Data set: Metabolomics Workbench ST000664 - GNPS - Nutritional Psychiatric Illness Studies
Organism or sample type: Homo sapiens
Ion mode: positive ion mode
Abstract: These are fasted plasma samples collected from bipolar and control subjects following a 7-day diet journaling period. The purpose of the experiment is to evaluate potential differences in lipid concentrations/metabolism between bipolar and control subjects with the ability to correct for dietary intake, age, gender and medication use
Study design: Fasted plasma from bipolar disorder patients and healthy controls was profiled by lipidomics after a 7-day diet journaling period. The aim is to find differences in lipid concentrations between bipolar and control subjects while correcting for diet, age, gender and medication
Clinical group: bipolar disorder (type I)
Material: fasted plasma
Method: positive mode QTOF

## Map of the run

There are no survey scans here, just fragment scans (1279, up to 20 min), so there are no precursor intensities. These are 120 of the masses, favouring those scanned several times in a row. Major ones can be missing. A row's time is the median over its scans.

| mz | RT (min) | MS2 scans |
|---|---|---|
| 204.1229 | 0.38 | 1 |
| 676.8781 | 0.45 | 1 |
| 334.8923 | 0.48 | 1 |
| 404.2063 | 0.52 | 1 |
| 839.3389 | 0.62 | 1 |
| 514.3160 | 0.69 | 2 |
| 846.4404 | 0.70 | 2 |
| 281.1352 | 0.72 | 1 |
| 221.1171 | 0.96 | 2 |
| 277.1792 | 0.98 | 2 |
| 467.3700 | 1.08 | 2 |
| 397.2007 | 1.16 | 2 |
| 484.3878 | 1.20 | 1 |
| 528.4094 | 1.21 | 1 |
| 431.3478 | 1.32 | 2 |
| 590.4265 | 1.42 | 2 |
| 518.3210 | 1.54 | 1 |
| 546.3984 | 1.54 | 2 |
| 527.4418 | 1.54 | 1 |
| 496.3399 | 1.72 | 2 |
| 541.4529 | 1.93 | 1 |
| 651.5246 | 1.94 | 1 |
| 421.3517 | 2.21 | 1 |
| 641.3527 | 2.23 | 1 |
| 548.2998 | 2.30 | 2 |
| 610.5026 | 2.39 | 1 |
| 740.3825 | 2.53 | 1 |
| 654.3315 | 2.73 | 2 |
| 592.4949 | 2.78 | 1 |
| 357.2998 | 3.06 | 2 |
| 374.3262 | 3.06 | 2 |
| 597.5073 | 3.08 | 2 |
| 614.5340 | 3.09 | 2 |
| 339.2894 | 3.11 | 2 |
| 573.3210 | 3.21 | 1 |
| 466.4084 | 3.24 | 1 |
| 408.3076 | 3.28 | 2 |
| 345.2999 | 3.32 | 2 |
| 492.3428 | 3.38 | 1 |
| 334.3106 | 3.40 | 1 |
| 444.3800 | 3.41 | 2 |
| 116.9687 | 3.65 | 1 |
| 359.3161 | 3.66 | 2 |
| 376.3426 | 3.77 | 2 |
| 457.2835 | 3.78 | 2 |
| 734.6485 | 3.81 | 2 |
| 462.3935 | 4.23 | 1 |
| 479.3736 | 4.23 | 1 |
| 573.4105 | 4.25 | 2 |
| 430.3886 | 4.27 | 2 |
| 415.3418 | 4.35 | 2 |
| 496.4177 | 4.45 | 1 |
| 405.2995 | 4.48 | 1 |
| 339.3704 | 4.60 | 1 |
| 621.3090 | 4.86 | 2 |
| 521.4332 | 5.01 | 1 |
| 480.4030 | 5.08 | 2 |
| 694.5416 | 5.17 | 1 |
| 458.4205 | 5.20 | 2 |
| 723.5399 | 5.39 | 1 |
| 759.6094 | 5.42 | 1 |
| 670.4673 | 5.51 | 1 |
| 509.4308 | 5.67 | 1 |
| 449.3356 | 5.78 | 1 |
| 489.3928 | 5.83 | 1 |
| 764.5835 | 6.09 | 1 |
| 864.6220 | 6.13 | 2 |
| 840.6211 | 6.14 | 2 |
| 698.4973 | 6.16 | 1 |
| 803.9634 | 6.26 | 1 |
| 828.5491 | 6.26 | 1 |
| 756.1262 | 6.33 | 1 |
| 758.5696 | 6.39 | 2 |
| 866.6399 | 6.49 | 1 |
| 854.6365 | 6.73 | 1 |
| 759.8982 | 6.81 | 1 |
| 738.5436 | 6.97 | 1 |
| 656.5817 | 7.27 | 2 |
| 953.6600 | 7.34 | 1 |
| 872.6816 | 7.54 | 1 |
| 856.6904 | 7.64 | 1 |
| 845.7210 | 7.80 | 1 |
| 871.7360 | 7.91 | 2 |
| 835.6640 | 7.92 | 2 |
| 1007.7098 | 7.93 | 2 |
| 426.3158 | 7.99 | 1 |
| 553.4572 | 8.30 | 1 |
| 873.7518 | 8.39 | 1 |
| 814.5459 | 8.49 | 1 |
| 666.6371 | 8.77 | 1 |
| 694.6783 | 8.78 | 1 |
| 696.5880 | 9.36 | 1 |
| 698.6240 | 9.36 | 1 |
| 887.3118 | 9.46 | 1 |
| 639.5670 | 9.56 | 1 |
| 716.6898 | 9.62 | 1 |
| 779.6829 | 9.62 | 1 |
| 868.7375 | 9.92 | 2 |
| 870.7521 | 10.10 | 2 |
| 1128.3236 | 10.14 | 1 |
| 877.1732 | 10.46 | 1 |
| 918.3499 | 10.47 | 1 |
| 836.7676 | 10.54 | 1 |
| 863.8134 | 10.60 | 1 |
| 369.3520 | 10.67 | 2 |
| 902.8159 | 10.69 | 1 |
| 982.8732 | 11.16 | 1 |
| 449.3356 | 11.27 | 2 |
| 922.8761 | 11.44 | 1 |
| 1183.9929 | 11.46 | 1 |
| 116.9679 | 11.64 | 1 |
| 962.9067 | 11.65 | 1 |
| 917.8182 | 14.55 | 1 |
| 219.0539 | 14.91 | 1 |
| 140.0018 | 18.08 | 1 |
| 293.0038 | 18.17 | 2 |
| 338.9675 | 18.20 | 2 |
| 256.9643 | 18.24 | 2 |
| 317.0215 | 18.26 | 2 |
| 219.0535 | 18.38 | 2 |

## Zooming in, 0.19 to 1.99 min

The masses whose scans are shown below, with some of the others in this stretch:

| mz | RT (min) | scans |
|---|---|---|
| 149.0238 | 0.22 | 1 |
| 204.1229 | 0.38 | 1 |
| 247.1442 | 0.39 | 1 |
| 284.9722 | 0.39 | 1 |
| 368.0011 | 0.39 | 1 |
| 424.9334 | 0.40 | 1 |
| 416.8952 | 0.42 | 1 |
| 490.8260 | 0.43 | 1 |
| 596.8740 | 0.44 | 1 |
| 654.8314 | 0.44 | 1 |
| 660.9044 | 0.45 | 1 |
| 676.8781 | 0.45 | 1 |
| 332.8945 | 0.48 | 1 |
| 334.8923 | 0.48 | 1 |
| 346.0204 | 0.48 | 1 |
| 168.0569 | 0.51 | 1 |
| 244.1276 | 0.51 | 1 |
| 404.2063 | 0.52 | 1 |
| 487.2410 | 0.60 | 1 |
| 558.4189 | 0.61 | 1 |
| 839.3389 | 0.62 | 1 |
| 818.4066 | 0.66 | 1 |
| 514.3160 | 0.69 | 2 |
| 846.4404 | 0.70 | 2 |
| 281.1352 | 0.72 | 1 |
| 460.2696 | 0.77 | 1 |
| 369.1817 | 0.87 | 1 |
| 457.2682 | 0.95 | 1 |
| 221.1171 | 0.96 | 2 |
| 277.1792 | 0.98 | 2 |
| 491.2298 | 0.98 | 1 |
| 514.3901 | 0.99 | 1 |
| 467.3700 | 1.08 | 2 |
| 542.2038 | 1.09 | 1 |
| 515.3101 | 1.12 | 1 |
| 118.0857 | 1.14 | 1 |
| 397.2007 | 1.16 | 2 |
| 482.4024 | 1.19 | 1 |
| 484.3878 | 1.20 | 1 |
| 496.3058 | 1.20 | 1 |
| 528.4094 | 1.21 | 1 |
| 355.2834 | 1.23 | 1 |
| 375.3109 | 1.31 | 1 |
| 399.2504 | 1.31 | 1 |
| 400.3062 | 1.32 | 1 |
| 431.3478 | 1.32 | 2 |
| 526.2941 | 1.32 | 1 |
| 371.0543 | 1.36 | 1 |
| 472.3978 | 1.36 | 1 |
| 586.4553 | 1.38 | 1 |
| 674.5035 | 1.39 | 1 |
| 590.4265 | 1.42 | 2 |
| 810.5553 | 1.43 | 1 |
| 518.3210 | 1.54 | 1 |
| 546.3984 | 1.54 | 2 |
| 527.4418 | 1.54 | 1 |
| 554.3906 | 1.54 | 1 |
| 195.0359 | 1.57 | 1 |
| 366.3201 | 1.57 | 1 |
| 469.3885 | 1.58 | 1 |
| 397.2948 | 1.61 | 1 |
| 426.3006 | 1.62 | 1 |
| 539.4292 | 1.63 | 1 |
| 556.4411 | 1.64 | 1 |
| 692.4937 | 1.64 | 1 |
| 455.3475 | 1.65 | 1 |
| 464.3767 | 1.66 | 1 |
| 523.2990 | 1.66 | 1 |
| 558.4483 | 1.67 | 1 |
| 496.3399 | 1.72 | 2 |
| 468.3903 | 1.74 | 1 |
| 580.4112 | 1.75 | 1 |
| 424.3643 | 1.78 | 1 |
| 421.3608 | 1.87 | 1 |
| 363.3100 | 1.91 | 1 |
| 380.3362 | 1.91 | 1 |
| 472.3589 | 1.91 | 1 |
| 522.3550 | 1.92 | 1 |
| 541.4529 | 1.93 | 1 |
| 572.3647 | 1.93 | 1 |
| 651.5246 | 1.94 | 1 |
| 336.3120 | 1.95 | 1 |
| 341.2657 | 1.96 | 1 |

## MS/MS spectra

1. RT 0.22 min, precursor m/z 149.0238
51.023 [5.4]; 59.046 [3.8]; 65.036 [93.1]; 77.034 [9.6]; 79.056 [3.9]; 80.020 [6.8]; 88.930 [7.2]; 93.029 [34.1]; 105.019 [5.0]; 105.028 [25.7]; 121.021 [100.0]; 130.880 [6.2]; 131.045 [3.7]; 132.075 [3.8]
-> Low-mass fragments fit 51.023 C4H3+. No confident formula. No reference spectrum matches.

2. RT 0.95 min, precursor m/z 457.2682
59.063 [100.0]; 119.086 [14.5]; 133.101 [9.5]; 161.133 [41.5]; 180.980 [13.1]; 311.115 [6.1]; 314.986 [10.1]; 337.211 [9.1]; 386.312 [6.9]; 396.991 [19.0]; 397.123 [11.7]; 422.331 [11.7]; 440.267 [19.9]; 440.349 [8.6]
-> Low-mass fragments fit 161.133 C12H17+, 133.101 C10H13+, 119.086 C9H11+. No confident formula. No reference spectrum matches.

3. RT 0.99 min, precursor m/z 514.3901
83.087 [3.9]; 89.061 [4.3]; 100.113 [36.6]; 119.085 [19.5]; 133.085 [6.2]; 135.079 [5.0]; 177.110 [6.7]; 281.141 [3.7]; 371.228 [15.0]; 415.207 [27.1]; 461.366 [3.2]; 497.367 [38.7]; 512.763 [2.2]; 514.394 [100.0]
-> Mass differences fit NH3 to 497.367. Low-mass fragments fit 100.113 C6H14N+, 89.061 C4H9O2+. No confident formula. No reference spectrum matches.

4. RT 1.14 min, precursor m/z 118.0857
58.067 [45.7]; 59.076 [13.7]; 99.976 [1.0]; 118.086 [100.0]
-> Ion formula C5H12NO2+; adduct and structure open.

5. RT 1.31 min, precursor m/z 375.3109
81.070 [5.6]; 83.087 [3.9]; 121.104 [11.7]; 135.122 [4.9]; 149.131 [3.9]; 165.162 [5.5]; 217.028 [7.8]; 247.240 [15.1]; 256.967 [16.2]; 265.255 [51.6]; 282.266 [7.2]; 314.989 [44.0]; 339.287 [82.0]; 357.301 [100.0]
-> Best ion formula, uncertain: C21H43O5+. This ion alone may not settle the call.

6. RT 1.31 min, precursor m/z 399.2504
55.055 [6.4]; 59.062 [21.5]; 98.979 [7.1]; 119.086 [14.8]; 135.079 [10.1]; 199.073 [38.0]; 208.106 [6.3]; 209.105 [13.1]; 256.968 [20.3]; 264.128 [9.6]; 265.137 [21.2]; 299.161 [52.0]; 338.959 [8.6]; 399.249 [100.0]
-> [M+H]+ of C18H39O7P; best candidate, uncertain: Tri(butoxyethyl)phosphate, CCCCOCCOP(=O)(OCCOCCCC)OCCOCCCC.

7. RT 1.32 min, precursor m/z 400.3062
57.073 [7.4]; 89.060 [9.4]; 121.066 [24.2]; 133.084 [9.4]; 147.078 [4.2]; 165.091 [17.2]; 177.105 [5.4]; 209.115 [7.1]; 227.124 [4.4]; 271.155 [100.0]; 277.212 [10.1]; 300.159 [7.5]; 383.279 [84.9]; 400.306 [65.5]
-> [M+NH4]+ of C22H38O5; best candidate, uncertain: Triton X-45(n=4), CC(C)(C)CC(C)(C)c1ccc(OCCOCCOCCOCCO)cc1. Confidence 0.69. Likely class: Benzene and substituted derivatives.
Assigned peaks:
- 121.066 C8H9O+
- 165.091 C10H13O2+
- 271.155 C14H23O5+
- 383.279 C22H39O5+ (loss of NH3)
- 400.306 C22H42NO5+ precursor
Candidates for C22H38O5 [M+NH4]+, with the chance of each:
- 0.69 Triton X-45(n=4), CC(C)(C)CC(C)(C)c1ccc(OCCOCCOCCOCCO)cc1
- 0.03 CCCCCC(C)(C)c1ccc(OCCOCCOCCOCCO)cc1
- 0.28 something else

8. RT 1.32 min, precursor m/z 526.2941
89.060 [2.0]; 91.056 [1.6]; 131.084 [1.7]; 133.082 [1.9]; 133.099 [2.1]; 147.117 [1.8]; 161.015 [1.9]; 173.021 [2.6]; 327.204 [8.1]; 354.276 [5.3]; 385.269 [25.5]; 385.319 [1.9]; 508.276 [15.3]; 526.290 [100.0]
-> Best ion formula, uncertain: C27H45NO7P+.

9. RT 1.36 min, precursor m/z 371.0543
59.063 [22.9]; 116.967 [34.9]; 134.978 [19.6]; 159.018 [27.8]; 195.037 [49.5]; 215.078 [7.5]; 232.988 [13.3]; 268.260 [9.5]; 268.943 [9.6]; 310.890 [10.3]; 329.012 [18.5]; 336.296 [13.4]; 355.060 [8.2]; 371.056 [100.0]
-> Reads as metal adduct ion. This scan alone may not settle the call. Confidence 0.74.

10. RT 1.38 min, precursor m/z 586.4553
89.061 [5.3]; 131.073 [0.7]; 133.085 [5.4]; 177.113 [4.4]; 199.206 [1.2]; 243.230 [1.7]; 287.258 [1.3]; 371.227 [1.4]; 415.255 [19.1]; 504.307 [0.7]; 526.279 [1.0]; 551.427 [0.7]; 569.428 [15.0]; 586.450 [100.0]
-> [M+NH4]+ of C29H60O10; a weak lead is CCCCCCCCCCCOCCOCCOCCOCCOCCOCCOCCOCCOCCO or something close to it. Confidence 0.50. Likely class: Organooxygen compounds.
Assigned peaks:
- 89.061 C4H9O2+
- 177.113 C8H17O4+
- 199.206 C13H27O+
- 287.258 C17H35O3+
- 371.227 C16H35O9+
- 415.255 C18H39O10+
- 569.428 C29H61O10+ (loss of NH3)
- 586.450 C29H64NO10+ precursor
Candidates for C29H60O10 [M+NH4]+, with the chance of each:
- 0.24 CCCCCCCCCCCOCCOCCOCCOCCOCCOCCOCCOCCOCCO
- 0.05 CCCCCCCCCC(C)OCCOCCOCCOCCOCCOCCOCCOCCOCCO (in silico)
- 0.71 something else

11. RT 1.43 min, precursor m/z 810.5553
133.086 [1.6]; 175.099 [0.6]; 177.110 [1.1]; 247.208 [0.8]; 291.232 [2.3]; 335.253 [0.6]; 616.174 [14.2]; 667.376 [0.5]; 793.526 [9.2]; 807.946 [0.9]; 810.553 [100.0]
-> C41H80NO14+; most likely C41H76O14 as [M+NH4]+. No structure assigned.

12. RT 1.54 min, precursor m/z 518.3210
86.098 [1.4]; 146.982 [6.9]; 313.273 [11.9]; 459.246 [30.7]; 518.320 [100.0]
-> A weak lead: LPC 16:0, C24H50NO7P, [M+Na]+. Confidence 0.63.
Assigned peaks:
- 86.098 C5H12N+
- 146.982 C2H5NaO4P+
- 313.273 C19H37O3+
- 459.246 C21H41NaO7P+ (loss of C3H9N)
- 518.320 C24H50NNaO7P+ precursor

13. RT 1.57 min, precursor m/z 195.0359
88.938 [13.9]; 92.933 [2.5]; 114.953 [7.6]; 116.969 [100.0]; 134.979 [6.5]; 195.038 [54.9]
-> Reads as inorganic or metal-containing ion. Confidence 0.80.

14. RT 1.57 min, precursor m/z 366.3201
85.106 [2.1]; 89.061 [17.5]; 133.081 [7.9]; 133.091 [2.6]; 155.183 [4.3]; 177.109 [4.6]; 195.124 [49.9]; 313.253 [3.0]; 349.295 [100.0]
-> [M+NH4]+ of C19H40O5; a weak lead is 2-[2-[2-(2-undecoxyethoxy)ethoxy]ethoxy]ethanol, CCCCCCCCCCCOCCOCCOCCOCCO or something close to it. Confidence 0.53. Likely class: Organooxygen compounds.
Assigned peaks:
- 195.124 C8H19O5+
- 349.295 C19H41O5+ (loss of NH3)

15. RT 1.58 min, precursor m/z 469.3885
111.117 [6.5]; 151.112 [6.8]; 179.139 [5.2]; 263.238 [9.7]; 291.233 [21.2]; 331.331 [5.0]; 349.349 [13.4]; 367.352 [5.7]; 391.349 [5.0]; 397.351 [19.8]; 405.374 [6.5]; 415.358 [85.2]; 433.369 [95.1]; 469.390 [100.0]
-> C28H53O5+; most likely C28H52O5 as [M+H]+. No structure assigned. Confidence 0.84.
Assigned peaks:
- 111.117 C8H15+
- 151.112 C10H15O+
- 263.238 C18H31O+
- 349.349 C24H45O+
- 405.374 C27H49O2+ (loss of CH2O2 + H2O)
- 415.358 C28H47O2+ (loss of 3 H2O)
- 433.369 C28H49O3+ (loss of 2 H2O)
- 469.390 C28H53O5+ precursor

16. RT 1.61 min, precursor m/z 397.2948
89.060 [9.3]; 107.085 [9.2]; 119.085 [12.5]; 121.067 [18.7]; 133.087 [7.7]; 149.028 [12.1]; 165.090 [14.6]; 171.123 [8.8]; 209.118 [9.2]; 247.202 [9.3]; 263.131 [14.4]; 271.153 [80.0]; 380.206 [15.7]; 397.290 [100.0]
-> Low-mass fragments fit 133.087 C6H13O3+, 119.085 C9H11+, 107.085 C8H11+, 89.060 C4H9O2+. Candidate ion formulas, none certain: C23H41O5+, score 0.29. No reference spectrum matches.

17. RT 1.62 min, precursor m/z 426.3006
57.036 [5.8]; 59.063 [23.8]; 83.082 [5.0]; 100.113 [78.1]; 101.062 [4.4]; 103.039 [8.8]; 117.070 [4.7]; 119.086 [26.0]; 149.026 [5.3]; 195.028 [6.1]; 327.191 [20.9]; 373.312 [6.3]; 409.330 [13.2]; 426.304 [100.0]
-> Low-mass fragments fit 119.086 C9H11+, 117.070 C9H9+, 103.039 C4H7O3+, 100.113 C6H14N+. No confident formula. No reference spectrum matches.

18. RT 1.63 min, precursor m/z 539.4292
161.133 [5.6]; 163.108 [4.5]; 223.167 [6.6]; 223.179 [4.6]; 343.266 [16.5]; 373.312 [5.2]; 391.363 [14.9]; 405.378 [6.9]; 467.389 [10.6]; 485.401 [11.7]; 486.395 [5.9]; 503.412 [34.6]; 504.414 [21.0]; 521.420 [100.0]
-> Mass differences fit H2O to 521.420, 2 H2O to 503.412, 3 H2O to 485.401. Low-mass fragments fit 161.133 C12H17+. No confident formula. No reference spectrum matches.

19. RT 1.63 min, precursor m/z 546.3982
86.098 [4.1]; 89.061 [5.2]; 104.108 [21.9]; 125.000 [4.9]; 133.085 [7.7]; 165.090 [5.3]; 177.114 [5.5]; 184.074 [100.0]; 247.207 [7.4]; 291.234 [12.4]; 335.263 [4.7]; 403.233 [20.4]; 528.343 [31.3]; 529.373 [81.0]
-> Mass differences fit NH3 to 529.373. Low-mass fragments fit 104.108 C5H14NO+, 89.061 C4H9O2+. Possible markers: 104.108 (choline). No confident formula. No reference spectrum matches.

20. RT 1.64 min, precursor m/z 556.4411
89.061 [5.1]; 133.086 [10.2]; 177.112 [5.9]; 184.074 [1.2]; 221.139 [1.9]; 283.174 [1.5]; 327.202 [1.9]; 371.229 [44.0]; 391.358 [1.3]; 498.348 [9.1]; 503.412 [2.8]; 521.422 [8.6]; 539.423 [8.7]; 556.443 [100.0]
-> [M+NH4]+ of C28H58O9; a weak lead is Octaethylene glycol monododecyl ether, CCCCCCCCCCCCOCCOCCOCCOCCOCCOCCOCCOCCO or something close to it. Confidence 0.60. Likely class: Organooxygen compounds.
Assigned peaks:
- 89.061 C4H9O2+
- 133.086 C6H13O3+
- 177.112 C8H17O4+
- 221.139 C10H21O5+
- 327.202 C14H31O8+
- 371.229 C16H35O9+
- 556.443 C28H62NO9+ precursor

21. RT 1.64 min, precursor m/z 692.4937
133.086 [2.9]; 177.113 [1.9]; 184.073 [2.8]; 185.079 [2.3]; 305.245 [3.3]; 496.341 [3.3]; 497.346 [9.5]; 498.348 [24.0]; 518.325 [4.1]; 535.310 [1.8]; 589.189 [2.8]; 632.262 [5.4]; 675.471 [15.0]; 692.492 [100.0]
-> Mass differences fit NH3 to 675.471. No confident formula. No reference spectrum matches.

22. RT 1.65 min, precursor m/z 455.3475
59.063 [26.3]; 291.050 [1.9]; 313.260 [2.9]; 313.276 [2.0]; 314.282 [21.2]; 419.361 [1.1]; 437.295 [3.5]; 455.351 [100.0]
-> Best ion formula, uncertain: C25H47N2O5+. This ion alone may not settle the call.

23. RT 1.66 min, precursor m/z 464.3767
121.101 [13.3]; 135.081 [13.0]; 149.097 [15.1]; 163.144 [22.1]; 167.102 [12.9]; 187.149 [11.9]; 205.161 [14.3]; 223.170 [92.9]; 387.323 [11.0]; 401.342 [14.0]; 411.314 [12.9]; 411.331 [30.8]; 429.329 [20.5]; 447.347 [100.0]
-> Low-mass fragments fit 163.144 C7H19N2O2+, 149.097 C10H13O+, 135.081 C9H11O+, 121.101 C9H13+. No confident formula. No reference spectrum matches.

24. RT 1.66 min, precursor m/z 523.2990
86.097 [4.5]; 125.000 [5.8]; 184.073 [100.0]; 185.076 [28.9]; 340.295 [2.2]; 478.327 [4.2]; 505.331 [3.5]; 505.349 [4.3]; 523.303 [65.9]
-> Candidate ion formulas, none certain: C25H44N2NaO8+, score 0.11. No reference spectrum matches.

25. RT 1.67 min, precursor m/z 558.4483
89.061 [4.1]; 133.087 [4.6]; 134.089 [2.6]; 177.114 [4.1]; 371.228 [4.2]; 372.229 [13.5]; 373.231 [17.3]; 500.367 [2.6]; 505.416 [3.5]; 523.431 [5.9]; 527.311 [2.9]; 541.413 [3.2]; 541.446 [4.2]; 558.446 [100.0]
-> Best ion formula, uncertain: C28H62NO9+. What was isolated is the M+2 isotope of that ion.

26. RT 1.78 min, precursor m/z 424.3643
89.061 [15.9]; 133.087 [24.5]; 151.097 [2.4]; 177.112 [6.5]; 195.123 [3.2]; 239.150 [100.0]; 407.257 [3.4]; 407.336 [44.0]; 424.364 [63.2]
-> [M+NH4]+ of C22H46O6; probably Laureth-5, CCCCCCCCCCCCOCCOCCOCCOCCOCCO or a near isomer. Confidence 0.78. Likely class: Organooxygen compounds.
Assigned peaks:
- 239.150 C10H23O6+
- 407.336 C22H47O6+ (loss of NH3)
- 424.364 C22H50NO6+ precursor

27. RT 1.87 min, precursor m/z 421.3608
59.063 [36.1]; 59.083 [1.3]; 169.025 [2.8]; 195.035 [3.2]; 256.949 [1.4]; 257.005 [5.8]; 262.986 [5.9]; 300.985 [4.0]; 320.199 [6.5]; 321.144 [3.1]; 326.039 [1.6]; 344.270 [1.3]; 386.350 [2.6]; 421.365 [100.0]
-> Best ion formula, uncertain: C22H49N2O5+. This ion alone may not settle the call.

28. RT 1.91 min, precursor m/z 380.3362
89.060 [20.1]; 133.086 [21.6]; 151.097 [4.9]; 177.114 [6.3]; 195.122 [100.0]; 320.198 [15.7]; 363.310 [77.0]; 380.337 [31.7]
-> [M+NH4]+ of C20H42O5; probably 3,6,9,12-Tetraoxatetracosan-1-ol, CCCCCCCCCCCCOCCOCCOCCOCCO or a near isomer. Confidence 0.79. Likely class: Organooxygen compounds.
Assigned peaks:
- 151.097 C6H15O4+
- 195.122 C8H19O5+
- 363.310 C20H43O5+ (loss of NH3)
- 380.337 C20H46NO5+ precursor

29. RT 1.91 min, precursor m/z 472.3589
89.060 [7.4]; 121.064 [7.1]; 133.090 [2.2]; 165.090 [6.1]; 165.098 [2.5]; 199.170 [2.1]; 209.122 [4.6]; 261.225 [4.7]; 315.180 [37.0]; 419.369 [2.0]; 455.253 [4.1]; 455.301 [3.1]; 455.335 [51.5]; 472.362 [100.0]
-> Best ion formula, uncertain: C26H50NO6+. This scan alone may not settle the call. Confidence 0.52.
Assigned peaks:
- 121.064 C8H9O+
- 165.090 C10H13O2+
- 315.180 C16H27O6+
- 472.362 C26H50NO6+ precursor

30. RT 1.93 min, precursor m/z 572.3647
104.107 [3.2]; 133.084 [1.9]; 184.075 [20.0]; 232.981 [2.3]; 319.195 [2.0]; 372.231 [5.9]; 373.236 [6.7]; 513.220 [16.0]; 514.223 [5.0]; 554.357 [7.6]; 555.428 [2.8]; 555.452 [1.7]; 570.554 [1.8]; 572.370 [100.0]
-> Mass differences fit H2O to 554.357. Low-mass fragments fit 104.107 C5H14NO+. Possible markers: 104.107 (choline). No confident formula. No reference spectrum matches.

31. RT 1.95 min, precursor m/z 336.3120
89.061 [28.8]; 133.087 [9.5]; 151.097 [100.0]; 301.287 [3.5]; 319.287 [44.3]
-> [M+NH4]+ of C18H38O4; probably Triethylene Glycol Monododecyl Ether, CCCCCCCCCCCCOCCOCCOCCO or a near isomer. Confidence 0.70. Likely class: Organooxygen compounds.
Assigned peaks:
- 151.097 C6H15O4+
- 319.287 C18H39O4+ (loss of NH3)

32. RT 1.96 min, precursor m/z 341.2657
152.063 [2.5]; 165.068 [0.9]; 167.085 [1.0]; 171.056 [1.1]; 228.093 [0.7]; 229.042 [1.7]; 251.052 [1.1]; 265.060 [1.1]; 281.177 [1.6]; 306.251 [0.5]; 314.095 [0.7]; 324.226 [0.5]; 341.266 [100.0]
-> Comes out with scan 31, and the two masses fit one molecule, C18H38O4, as [M+NH4]+ there and [M+Na]+ here. The ion is then C18H38NaO4+.

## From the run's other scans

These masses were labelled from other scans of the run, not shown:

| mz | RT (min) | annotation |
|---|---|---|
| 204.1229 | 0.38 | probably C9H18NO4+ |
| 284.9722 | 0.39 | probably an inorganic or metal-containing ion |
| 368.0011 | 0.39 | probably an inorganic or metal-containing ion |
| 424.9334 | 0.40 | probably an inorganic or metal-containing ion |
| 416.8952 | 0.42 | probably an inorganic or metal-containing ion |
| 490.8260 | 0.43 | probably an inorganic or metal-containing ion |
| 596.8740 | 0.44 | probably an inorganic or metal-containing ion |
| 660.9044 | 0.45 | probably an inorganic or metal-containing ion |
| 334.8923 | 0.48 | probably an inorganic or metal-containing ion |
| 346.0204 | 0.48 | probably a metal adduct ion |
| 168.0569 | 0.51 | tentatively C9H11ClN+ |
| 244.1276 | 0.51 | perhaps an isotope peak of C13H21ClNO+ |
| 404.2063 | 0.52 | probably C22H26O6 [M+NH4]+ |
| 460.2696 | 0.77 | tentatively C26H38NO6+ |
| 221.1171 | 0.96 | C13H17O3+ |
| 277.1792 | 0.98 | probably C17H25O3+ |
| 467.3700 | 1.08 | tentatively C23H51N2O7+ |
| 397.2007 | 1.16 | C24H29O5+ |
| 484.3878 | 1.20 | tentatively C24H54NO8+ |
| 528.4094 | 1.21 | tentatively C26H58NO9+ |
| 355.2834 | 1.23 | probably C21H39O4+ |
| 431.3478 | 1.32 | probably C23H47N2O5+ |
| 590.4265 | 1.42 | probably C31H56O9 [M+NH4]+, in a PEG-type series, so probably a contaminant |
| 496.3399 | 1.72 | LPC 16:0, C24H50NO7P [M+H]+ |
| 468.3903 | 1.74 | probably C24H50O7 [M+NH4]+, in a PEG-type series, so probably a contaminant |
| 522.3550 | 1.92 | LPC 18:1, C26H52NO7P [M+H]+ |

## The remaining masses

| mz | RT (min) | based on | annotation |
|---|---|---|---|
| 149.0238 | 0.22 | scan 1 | unknown |
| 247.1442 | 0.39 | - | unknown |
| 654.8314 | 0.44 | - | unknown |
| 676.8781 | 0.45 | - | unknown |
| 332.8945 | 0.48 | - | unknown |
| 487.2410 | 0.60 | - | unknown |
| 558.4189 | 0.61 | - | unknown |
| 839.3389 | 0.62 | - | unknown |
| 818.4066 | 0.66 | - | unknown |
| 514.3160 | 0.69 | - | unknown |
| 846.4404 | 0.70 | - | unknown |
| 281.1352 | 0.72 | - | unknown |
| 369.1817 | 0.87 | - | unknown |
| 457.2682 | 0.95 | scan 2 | unknown |
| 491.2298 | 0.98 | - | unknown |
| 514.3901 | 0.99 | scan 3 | unknown |
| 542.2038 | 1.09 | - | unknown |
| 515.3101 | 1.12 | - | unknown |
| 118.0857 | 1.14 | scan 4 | probably C5H12NO2+ |
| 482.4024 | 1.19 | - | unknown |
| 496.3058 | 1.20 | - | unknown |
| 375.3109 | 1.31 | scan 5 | tentatively C21H43O5+ |
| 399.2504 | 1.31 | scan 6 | tentatively Tri(butoxyethyl)phosphate, C18H39O7P [M+H]+, usually a lab contaminant |
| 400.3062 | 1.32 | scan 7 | tentatively Triton X-45(n=4), C22H38O5 [M+NH4]+, usually a lab contaminant |
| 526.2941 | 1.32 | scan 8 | tentatively C27H45NO7P+ |
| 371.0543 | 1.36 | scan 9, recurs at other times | probably a metal adduct ion (perhaps background, or a peak's tail) |
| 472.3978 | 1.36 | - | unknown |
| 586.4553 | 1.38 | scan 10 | tentatively CCCCCCCCCCCOCCOCCOCCOCCOCCOCCOCCOCCOCCO or an isomer, C29H60O10 [M+NH4]+, usually a lab contaminant |
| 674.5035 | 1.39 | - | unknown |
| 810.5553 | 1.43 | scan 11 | probably C41H76O14 [M+NH4]+ |
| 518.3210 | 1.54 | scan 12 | tentatively LPC 16:0, C24H50NO7P [M+Na]+ |
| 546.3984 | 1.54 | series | likely an ethoxylated polymer, one of a series with steps of C2H4O |
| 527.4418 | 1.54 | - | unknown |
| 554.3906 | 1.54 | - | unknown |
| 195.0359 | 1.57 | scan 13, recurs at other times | probably an inorganic or metal-containing ion (perhaps background, or a peak's tail) |
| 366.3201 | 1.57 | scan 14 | tentatively 2-[2-[2-(2-undecoxyethoxy)ethoxy]ethoxy]ethanol or an isomer, C19H40O5 [M+NH4]+, usually a lab contaminant |
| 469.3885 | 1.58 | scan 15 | probably C28H52O5 [M+H]+ |
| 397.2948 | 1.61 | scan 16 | unknown |
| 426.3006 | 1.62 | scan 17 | unknown |
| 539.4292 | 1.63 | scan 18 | unknown |
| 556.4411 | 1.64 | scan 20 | tentatively Octaethylene glycol monododecyl ether or an isomer, C28H58O9 [M+NH4]+, usually a lab contaminant |
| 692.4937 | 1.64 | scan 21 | unknown |
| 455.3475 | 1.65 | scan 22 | tentatively C25H47N2O5+ |
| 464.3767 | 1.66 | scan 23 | unknown |
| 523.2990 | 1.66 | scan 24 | unknown |
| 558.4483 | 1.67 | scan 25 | perhaps an isotope peak of C28H62NO9+ |
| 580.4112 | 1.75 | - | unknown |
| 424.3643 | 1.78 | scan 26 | likely Laureth-5 or an isomer, C22H46O6 [M+NH4]+, usually a lab contaminant |
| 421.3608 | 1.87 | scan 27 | tentatively C22H49N2O5+ |
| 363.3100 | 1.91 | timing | probably [M+H]+ of the molecule that gives 380.3362 (likely 3,6,9,12-Tetraoxatetracosan-1-ol or an isomer), usually a lab contaminant |
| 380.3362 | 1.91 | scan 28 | likely 3,6,9,12-Tetraoxatetracosan-1-ol or an isomer, C20H42O5 [M+NH4]+, usually a lab contaminant |
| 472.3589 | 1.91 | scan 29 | tentatively C26H50NO6+ |
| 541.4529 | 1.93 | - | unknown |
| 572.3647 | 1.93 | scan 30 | unknown |
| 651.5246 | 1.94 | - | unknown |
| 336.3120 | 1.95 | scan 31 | likely Triethylene Glycol Monododecyl Ether or an isomer, C18H38O4 [M+NH4]+, usually a lab contaminant |
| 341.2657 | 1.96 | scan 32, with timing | probably [M+Na]+ of the molecule that gives 336.3120 (likely Triethylene Glycol Monododecyl Ether or an isomer), usually a lab contaminant |

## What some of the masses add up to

- At 1.91 min, 2 masses probably come from one molecule, likely 3,6,9,12-Tetraoxatetracosan-1-ol or an isomer (C20H42O5), usually a lab contaminant: 380.3362 [M+NH4]+ and 363.3100 [M+H]+.
- At 1.95 min, 2 masses probably come from one molecule, likely Triethylene Glycol Monododecyl Ether or an isomer (C18H38O4), usually a lab contaminant: 336.3120 [M+NH4]+ and 341.2657 [M+Na]+.